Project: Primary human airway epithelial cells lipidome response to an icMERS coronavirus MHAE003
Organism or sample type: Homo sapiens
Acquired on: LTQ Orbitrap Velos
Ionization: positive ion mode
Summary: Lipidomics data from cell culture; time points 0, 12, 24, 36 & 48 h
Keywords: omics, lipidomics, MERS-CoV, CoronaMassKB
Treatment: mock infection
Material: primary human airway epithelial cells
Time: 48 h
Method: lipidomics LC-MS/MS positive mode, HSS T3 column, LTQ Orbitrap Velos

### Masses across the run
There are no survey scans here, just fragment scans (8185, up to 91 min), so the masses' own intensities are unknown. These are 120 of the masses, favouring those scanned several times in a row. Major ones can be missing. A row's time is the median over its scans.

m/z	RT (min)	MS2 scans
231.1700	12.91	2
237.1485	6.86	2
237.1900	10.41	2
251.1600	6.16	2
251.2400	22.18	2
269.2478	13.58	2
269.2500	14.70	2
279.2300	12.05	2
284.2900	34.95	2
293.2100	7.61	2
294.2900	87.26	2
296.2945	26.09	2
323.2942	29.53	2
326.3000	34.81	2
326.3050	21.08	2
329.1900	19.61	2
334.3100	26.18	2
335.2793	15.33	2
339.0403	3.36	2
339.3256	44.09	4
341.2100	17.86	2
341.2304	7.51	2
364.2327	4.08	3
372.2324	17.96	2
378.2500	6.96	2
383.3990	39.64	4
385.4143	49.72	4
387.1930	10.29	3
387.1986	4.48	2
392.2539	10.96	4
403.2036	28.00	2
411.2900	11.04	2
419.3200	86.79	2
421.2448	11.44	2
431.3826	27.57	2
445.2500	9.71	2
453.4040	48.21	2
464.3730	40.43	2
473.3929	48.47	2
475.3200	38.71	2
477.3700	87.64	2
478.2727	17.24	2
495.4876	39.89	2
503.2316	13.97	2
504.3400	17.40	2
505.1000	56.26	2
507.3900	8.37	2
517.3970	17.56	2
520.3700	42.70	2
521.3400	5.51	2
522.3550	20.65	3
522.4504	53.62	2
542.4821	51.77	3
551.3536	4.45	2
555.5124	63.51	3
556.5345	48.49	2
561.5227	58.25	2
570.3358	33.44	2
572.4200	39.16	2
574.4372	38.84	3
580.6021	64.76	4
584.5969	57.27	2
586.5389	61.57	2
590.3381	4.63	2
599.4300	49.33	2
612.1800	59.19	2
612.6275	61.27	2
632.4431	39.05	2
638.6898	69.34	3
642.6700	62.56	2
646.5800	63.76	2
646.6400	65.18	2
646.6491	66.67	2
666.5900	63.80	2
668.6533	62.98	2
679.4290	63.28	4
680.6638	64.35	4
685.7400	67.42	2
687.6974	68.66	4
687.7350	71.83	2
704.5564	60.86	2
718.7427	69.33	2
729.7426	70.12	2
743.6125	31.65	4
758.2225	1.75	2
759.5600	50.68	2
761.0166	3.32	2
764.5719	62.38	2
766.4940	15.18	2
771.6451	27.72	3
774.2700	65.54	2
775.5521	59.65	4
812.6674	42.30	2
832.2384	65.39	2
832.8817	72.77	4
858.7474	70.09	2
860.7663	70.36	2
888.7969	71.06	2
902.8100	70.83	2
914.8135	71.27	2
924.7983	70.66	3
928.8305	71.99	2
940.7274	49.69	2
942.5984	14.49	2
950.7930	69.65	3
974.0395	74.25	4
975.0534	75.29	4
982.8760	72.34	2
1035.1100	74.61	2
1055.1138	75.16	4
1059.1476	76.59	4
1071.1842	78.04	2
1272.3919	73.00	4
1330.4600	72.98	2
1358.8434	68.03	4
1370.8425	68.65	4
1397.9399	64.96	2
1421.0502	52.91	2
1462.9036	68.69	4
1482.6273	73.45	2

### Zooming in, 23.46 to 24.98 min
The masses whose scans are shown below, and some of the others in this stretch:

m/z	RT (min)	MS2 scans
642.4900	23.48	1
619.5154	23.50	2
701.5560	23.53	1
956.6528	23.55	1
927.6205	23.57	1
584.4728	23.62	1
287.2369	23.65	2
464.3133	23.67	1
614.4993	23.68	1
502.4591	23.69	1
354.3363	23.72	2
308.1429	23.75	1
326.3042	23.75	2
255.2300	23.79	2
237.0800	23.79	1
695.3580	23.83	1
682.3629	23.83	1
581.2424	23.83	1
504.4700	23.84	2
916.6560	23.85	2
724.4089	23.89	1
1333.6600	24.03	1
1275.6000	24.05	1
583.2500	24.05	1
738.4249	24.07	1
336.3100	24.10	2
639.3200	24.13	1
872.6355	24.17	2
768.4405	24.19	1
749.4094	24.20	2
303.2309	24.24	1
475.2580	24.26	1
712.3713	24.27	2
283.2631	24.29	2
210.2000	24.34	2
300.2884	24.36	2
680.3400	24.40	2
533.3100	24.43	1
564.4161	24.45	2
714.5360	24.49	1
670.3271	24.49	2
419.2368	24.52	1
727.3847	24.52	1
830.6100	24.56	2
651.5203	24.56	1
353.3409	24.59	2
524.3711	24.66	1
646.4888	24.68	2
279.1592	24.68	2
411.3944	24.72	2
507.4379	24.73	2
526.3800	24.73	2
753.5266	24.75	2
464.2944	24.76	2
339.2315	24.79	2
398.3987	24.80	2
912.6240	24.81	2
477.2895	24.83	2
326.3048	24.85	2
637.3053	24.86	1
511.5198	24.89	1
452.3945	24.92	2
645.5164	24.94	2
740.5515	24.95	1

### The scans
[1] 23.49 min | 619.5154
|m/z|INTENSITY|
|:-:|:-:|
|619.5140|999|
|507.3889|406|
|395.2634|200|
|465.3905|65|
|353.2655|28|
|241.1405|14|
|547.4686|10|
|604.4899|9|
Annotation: Reads as inorganic or metal-containing ion. A better scan would help confirm this. Estimated probability 0.76.

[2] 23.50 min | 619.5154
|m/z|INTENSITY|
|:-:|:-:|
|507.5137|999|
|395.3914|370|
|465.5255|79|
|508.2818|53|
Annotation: Reads as inorganic or metal-containing ion. A better scan would help confirm this. Estimated probability 0.77.

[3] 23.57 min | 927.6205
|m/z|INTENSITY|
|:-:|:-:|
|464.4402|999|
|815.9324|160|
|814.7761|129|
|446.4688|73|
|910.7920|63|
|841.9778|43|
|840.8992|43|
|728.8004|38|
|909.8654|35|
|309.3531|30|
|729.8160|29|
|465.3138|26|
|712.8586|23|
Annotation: A weak lead: LPE O-18:2, C23H46NO6P, [2M+H]+. This ion alone may not settle the call. Estimated probability 0.59.

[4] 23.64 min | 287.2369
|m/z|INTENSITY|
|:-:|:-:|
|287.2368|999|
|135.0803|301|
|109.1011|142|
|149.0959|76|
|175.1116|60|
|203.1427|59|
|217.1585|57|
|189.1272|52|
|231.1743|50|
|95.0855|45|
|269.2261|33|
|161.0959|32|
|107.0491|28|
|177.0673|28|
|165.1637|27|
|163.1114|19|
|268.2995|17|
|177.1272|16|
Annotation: Mass differences fit H2O to 269.2261, C4H8 to 231.1743. Fragments: 135.0803 C9H11O+, 109.1011 C8H13+. Likely formula C20H30O ([M+H]+, ion C20H31O+). Estimated probability 0.83.

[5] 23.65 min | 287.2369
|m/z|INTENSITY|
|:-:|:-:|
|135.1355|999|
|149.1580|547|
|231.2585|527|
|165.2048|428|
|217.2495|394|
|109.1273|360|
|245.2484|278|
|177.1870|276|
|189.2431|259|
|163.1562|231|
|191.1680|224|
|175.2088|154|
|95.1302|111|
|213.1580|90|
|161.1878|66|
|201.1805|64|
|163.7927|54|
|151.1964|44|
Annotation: The ion is C20H31O+. A better scan would help confirm this. Some main peaks are unassigned, so the spectrum may be mixed.

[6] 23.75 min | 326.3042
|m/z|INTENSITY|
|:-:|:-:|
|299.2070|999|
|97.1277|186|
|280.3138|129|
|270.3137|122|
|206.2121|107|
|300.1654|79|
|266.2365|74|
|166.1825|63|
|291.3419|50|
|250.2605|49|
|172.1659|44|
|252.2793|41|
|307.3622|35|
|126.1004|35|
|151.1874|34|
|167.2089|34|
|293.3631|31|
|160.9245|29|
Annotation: The ion is C20H40NO2+. Some main peaks are unassigned, so the spectrum may be mixed.

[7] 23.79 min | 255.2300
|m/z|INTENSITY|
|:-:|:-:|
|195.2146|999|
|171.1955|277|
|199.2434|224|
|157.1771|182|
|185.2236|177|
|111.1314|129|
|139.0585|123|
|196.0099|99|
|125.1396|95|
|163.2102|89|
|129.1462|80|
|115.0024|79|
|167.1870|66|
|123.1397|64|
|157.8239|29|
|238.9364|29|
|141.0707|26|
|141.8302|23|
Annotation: Ion formula probably C16H31O2+. A better scan would help confirm this. Some main peaks are unassigned, so the spectrum may be mixed.

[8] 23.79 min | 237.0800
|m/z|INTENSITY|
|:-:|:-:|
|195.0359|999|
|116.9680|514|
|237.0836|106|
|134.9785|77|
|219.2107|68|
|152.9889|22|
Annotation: Reads as inorganic or metal-containing ion. Estimated probability 0.93.

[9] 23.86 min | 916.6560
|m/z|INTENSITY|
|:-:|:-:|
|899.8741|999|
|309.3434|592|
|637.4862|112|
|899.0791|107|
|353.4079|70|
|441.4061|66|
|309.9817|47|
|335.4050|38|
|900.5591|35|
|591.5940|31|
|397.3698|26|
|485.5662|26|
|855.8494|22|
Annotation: Ion formula probably C46H94NO16+. A better scan would help confirm this. Some main peaks are unassigned, so the spectrum may be mixed.

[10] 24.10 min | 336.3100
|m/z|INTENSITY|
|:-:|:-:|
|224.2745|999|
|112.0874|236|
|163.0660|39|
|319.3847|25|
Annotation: The ion is C19H38N5+. A better scan would help confirm this. Some main peaks are unassigned, so the spectrum may be mixed.

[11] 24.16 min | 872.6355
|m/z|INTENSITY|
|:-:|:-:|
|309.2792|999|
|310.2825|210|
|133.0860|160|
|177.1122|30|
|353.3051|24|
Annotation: Likely formula C44H86O15 ([M+NH4]+, ion C44H90NO15+). Estimated probability 0.81.
Candidates for C44H86O15 [M+NH4]+, with the chance of each: 20% CCCCCCCCC=CCCCCCCCC(=O)OCCOCCOCCOCCOCCOCCOCCOCCOCCOCCOCCOCCOCCO (in silico); 80% something else

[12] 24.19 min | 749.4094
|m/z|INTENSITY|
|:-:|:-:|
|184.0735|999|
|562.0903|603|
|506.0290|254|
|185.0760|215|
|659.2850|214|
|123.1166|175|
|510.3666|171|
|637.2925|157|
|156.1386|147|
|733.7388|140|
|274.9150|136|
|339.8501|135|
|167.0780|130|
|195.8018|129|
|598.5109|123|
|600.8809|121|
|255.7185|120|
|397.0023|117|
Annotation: Small ions: 156.1386 C9H18NO+, 123.1166 C9H15+. No confident formula. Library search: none.

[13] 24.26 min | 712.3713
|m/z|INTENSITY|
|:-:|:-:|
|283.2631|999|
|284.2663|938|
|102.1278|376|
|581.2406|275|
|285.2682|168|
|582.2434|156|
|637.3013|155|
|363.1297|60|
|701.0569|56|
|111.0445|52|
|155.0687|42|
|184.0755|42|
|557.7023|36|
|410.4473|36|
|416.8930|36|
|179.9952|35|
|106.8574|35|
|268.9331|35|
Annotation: Small ions: 111.0445 C6H7O2+, 102.1278 C6H16N+. No confident formula. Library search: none.

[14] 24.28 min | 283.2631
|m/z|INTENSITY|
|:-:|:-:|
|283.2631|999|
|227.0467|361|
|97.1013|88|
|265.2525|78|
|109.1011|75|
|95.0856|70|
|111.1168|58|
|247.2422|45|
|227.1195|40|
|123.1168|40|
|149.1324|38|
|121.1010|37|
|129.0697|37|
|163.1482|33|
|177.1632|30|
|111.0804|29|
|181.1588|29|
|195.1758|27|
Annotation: Mass differences fit H2O to 265.2525, 2 H2O to 247.2422. Fragments: 265.2525 C18H33O+, 97.1013 C7H13+. Likely formula C18H34O2 ([M+H]+, ion C18H35O2+). Estimated probability 0.74.

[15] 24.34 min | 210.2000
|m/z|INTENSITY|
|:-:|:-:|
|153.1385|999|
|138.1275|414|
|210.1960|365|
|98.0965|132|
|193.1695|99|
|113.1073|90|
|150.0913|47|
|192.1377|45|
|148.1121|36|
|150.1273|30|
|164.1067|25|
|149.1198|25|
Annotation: No confident formula. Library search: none.

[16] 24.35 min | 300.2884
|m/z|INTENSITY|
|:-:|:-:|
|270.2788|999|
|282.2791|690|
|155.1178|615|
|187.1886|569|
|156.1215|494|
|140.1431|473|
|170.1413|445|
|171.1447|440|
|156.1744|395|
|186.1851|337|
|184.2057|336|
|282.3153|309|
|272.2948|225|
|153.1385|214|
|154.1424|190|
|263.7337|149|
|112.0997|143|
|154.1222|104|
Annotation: Mass differences fit H2O to 282.2791, CO to 272.2948, CH2O to 270.2788. Assigned product ions: 282.2791 C18H36NO+, 270.2788 C17H36NO+. Likely formula C18H37NO2 ([M+H]+, ion C18H38NO2+). Estimated probability 0.82.

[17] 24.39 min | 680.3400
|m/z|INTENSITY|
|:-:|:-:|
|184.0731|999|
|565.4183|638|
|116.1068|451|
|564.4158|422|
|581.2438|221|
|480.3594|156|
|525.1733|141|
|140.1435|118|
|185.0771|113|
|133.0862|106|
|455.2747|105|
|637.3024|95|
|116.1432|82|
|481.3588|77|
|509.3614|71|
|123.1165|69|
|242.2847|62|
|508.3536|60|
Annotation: Small ions: 140.1435 C9H18N+, 133.0862 C6H13O3+, 123.1165 C9H15+, 116.1432 C7H18N+. No confident formula. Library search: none.

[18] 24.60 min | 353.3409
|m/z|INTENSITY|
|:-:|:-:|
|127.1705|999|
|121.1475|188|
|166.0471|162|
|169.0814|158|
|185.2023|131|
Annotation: The ion is C23H45O2+. A better scan would help confirm this. Some main peaks are unassigned, so the spectrum may be mixed.

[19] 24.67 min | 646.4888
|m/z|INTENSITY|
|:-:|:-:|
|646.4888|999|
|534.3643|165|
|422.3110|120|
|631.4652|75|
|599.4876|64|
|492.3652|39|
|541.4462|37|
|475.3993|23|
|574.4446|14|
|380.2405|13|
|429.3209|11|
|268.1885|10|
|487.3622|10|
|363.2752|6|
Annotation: Ranked ion formulas (unconfirmed): C35H68NO9+, score 0.25. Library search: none.

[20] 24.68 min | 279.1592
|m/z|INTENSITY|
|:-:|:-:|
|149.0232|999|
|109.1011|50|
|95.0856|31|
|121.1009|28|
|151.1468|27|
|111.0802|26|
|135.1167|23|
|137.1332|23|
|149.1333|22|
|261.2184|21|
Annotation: Assigned product ions: 149.0232 C8H5O3+, 109.1011 C8H13+. Tentatively Dibutyl phthalate, CCCCOC(=O)c1ccccc1C(=O)OCCCC or a related isomer (C16H22O4, [M+H]+). Estimated probability 0.50. Class: Benzene and substituted derivatives.

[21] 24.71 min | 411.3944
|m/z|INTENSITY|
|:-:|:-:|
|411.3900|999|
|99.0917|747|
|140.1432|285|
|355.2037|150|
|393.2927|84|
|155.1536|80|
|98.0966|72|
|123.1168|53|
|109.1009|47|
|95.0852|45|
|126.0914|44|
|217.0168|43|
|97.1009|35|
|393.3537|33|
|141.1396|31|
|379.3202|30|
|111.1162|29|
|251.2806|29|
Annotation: Small ions: 155.1536 C9H19N2+, 140.1432 C9H18N+, 123.1168 C9H15+, 99.0917 C5H11N2+, 98.0966 C6H12N+. Ranked ion formulas (unconfirmed): C25H51N2O2+, score 0.35. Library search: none.

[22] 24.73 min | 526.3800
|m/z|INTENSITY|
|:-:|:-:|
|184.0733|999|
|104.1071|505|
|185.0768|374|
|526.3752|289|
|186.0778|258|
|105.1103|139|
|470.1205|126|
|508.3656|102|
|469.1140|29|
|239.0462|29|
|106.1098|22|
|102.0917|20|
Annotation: Ion formula probably C26H55NO7P+. The selected precursor is its M+2 isotope peak. Estimated probability 0.87.

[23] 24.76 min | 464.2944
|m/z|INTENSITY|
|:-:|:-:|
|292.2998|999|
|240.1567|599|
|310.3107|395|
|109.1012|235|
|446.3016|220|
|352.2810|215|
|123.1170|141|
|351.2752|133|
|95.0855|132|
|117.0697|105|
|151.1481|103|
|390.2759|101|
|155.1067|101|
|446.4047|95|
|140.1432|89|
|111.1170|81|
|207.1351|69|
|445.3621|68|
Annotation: Small ions: 151.1481 C11H19+, 123.1170 C9H15+, 117.0697 C9H9+, 109.1012 C8H13+, 95.0855 C7H11+. No confident formula. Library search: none.

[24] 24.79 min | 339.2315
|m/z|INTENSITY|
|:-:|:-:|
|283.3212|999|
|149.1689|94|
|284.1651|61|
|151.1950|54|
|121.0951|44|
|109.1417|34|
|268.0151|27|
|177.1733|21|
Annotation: The ion is C23H31O2+. A better scan would help confirm this. Some main peaks are unassigned, so the spectrum may be mixed.

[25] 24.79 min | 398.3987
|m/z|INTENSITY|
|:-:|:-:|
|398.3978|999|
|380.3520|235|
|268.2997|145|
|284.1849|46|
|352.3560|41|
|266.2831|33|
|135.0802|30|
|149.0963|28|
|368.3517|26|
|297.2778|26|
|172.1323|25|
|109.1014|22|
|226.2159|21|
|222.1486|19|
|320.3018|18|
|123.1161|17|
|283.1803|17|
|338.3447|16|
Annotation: Mass differences fit C2H6O to 352.3560. Ion formula probably C25H52NO2+. A better scan would help confirm this.

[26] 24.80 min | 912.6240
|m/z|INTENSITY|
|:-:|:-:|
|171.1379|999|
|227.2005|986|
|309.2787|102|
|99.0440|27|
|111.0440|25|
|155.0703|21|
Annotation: Peaks explained: 309.2787 C20H37O2+, 227.2005 C14H27O2+, 171.1379 C10H19O2+. Ion formula probably C46H90NO16+. Estimated probability 0.57.

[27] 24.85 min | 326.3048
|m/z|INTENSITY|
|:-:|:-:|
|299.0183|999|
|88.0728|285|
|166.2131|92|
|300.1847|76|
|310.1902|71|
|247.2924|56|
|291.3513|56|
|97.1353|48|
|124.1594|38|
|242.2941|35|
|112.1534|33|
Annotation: Ion formula probably C20H40NO2+. Some main peaks are unassigned, so the spectrum may be mixed.

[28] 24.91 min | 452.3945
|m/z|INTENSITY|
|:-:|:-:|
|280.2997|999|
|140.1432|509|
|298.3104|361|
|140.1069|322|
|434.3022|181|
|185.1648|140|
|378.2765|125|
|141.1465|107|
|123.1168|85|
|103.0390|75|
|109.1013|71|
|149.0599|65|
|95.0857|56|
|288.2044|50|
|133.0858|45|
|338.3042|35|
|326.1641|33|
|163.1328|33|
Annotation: The ion is C24H54NO6+. A better scan would help confirm this.

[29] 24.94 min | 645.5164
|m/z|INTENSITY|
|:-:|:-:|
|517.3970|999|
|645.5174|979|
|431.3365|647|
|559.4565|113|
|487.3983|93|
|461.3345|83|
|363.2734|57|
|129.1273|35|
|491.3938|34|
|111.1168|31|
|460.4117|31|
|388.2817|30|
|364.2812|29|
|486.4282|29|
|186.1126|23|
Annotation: Reads as inorganic or metal-containing ion. A better scan would help confirm this. Estimated probability 0.78.

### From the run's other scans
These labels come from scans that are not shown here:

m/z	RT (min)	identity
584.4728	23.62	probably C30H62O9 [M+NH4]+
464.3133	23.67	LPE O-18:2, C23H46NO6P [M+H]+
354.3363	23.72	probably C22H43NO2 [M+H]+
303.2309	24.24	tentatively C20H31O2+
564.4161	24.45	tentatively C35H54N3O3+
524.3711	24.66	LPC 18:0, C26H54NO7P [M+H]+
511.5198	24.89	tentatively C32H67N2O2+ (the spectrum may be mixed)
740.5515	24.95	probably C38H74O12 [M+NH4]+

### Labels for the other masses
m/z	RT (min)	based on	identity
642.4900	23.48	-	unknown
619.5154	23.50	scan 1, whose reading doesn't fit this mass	unknown
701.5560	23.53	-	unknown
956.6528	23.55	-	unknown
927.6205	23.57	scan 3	tentatively LPE O-18:2, C23H46NO6P [2M+H]+
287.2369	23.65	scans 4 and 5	probably C20H30O [M+H]+
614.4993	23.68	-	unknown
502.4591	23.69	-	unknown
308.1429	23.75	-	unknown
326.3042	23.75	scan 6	probably C20H40NO2+ (the spectrum may be mixed)
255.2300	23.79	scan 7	tentatively C16H31O2+ (the spectrum may be mixed)
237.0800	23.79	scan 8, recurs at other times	probably an inorganic or metal-containing ion (perhaps background, or a peak's tail)
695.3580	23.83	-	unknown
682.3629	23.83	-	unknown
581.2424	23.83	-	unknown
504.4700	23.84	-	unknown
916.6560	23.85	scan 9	tentatively C46H94NO16+ (the spectrum may be mixed)
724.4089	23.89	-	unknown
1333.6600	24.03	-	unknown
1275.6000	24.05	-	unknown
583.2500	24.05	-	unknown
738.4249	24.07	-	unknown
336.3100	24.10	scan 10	probably C19H38N5+ (the spectrum may be mixed)
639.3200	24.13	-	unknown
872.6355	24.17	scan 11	probably C44H86O15 [M+NH4]+
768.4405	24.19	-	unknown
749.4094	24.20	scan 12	unknown
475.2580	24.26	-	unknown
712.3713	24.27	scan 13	unknown
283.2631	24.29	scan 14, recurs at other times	probably C18H34O2 [M+H]+ (perhaps background, or a peak's tail)
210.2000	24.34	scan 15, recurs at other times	unknown (perhaps background, or a peak's tail)
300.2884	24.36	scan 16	probably C18H37NO2 [M+H]+
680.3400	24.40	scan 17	unknown
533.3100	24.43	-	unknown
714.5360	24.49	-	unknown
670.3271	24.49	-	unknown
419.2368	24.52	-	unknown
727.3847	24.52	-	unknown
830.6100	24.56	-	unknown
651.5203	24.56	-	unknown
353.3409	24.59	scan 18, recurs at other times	probably C23H45O2+ (the spectrum may be mixed) (perhaps background, or a peak's tail)
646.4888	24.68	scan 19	unknown
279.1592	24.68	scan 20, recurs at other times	tentatively Dibutyl phthalate or an isomer, C16H22O4 [M+H]+, usually a lab contaminant (perhaps background, or a peak's tail)
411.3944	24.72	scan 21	unknown
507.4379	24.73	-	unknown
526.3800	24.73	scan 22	perhaps an isotope peak of C26H55NO7P+
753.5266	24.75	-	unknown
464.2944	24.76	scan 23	unknown
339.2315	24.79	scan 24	probably C23H31O2+ (the spectrum may be mixed)
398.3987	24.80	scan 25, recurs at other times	tentatively C25H52NO2+ (perhaps background, or a peak's tail)
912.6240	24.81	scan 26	tentatively C46H90NO16+
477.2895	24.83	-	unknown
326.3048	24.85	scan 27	tentatively C20H40NO2+ (the spectrum may be mixed)
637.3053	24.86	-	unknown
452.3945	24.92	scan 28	probably C24H54NO6+
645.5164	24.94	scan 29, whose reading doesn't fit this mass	unknown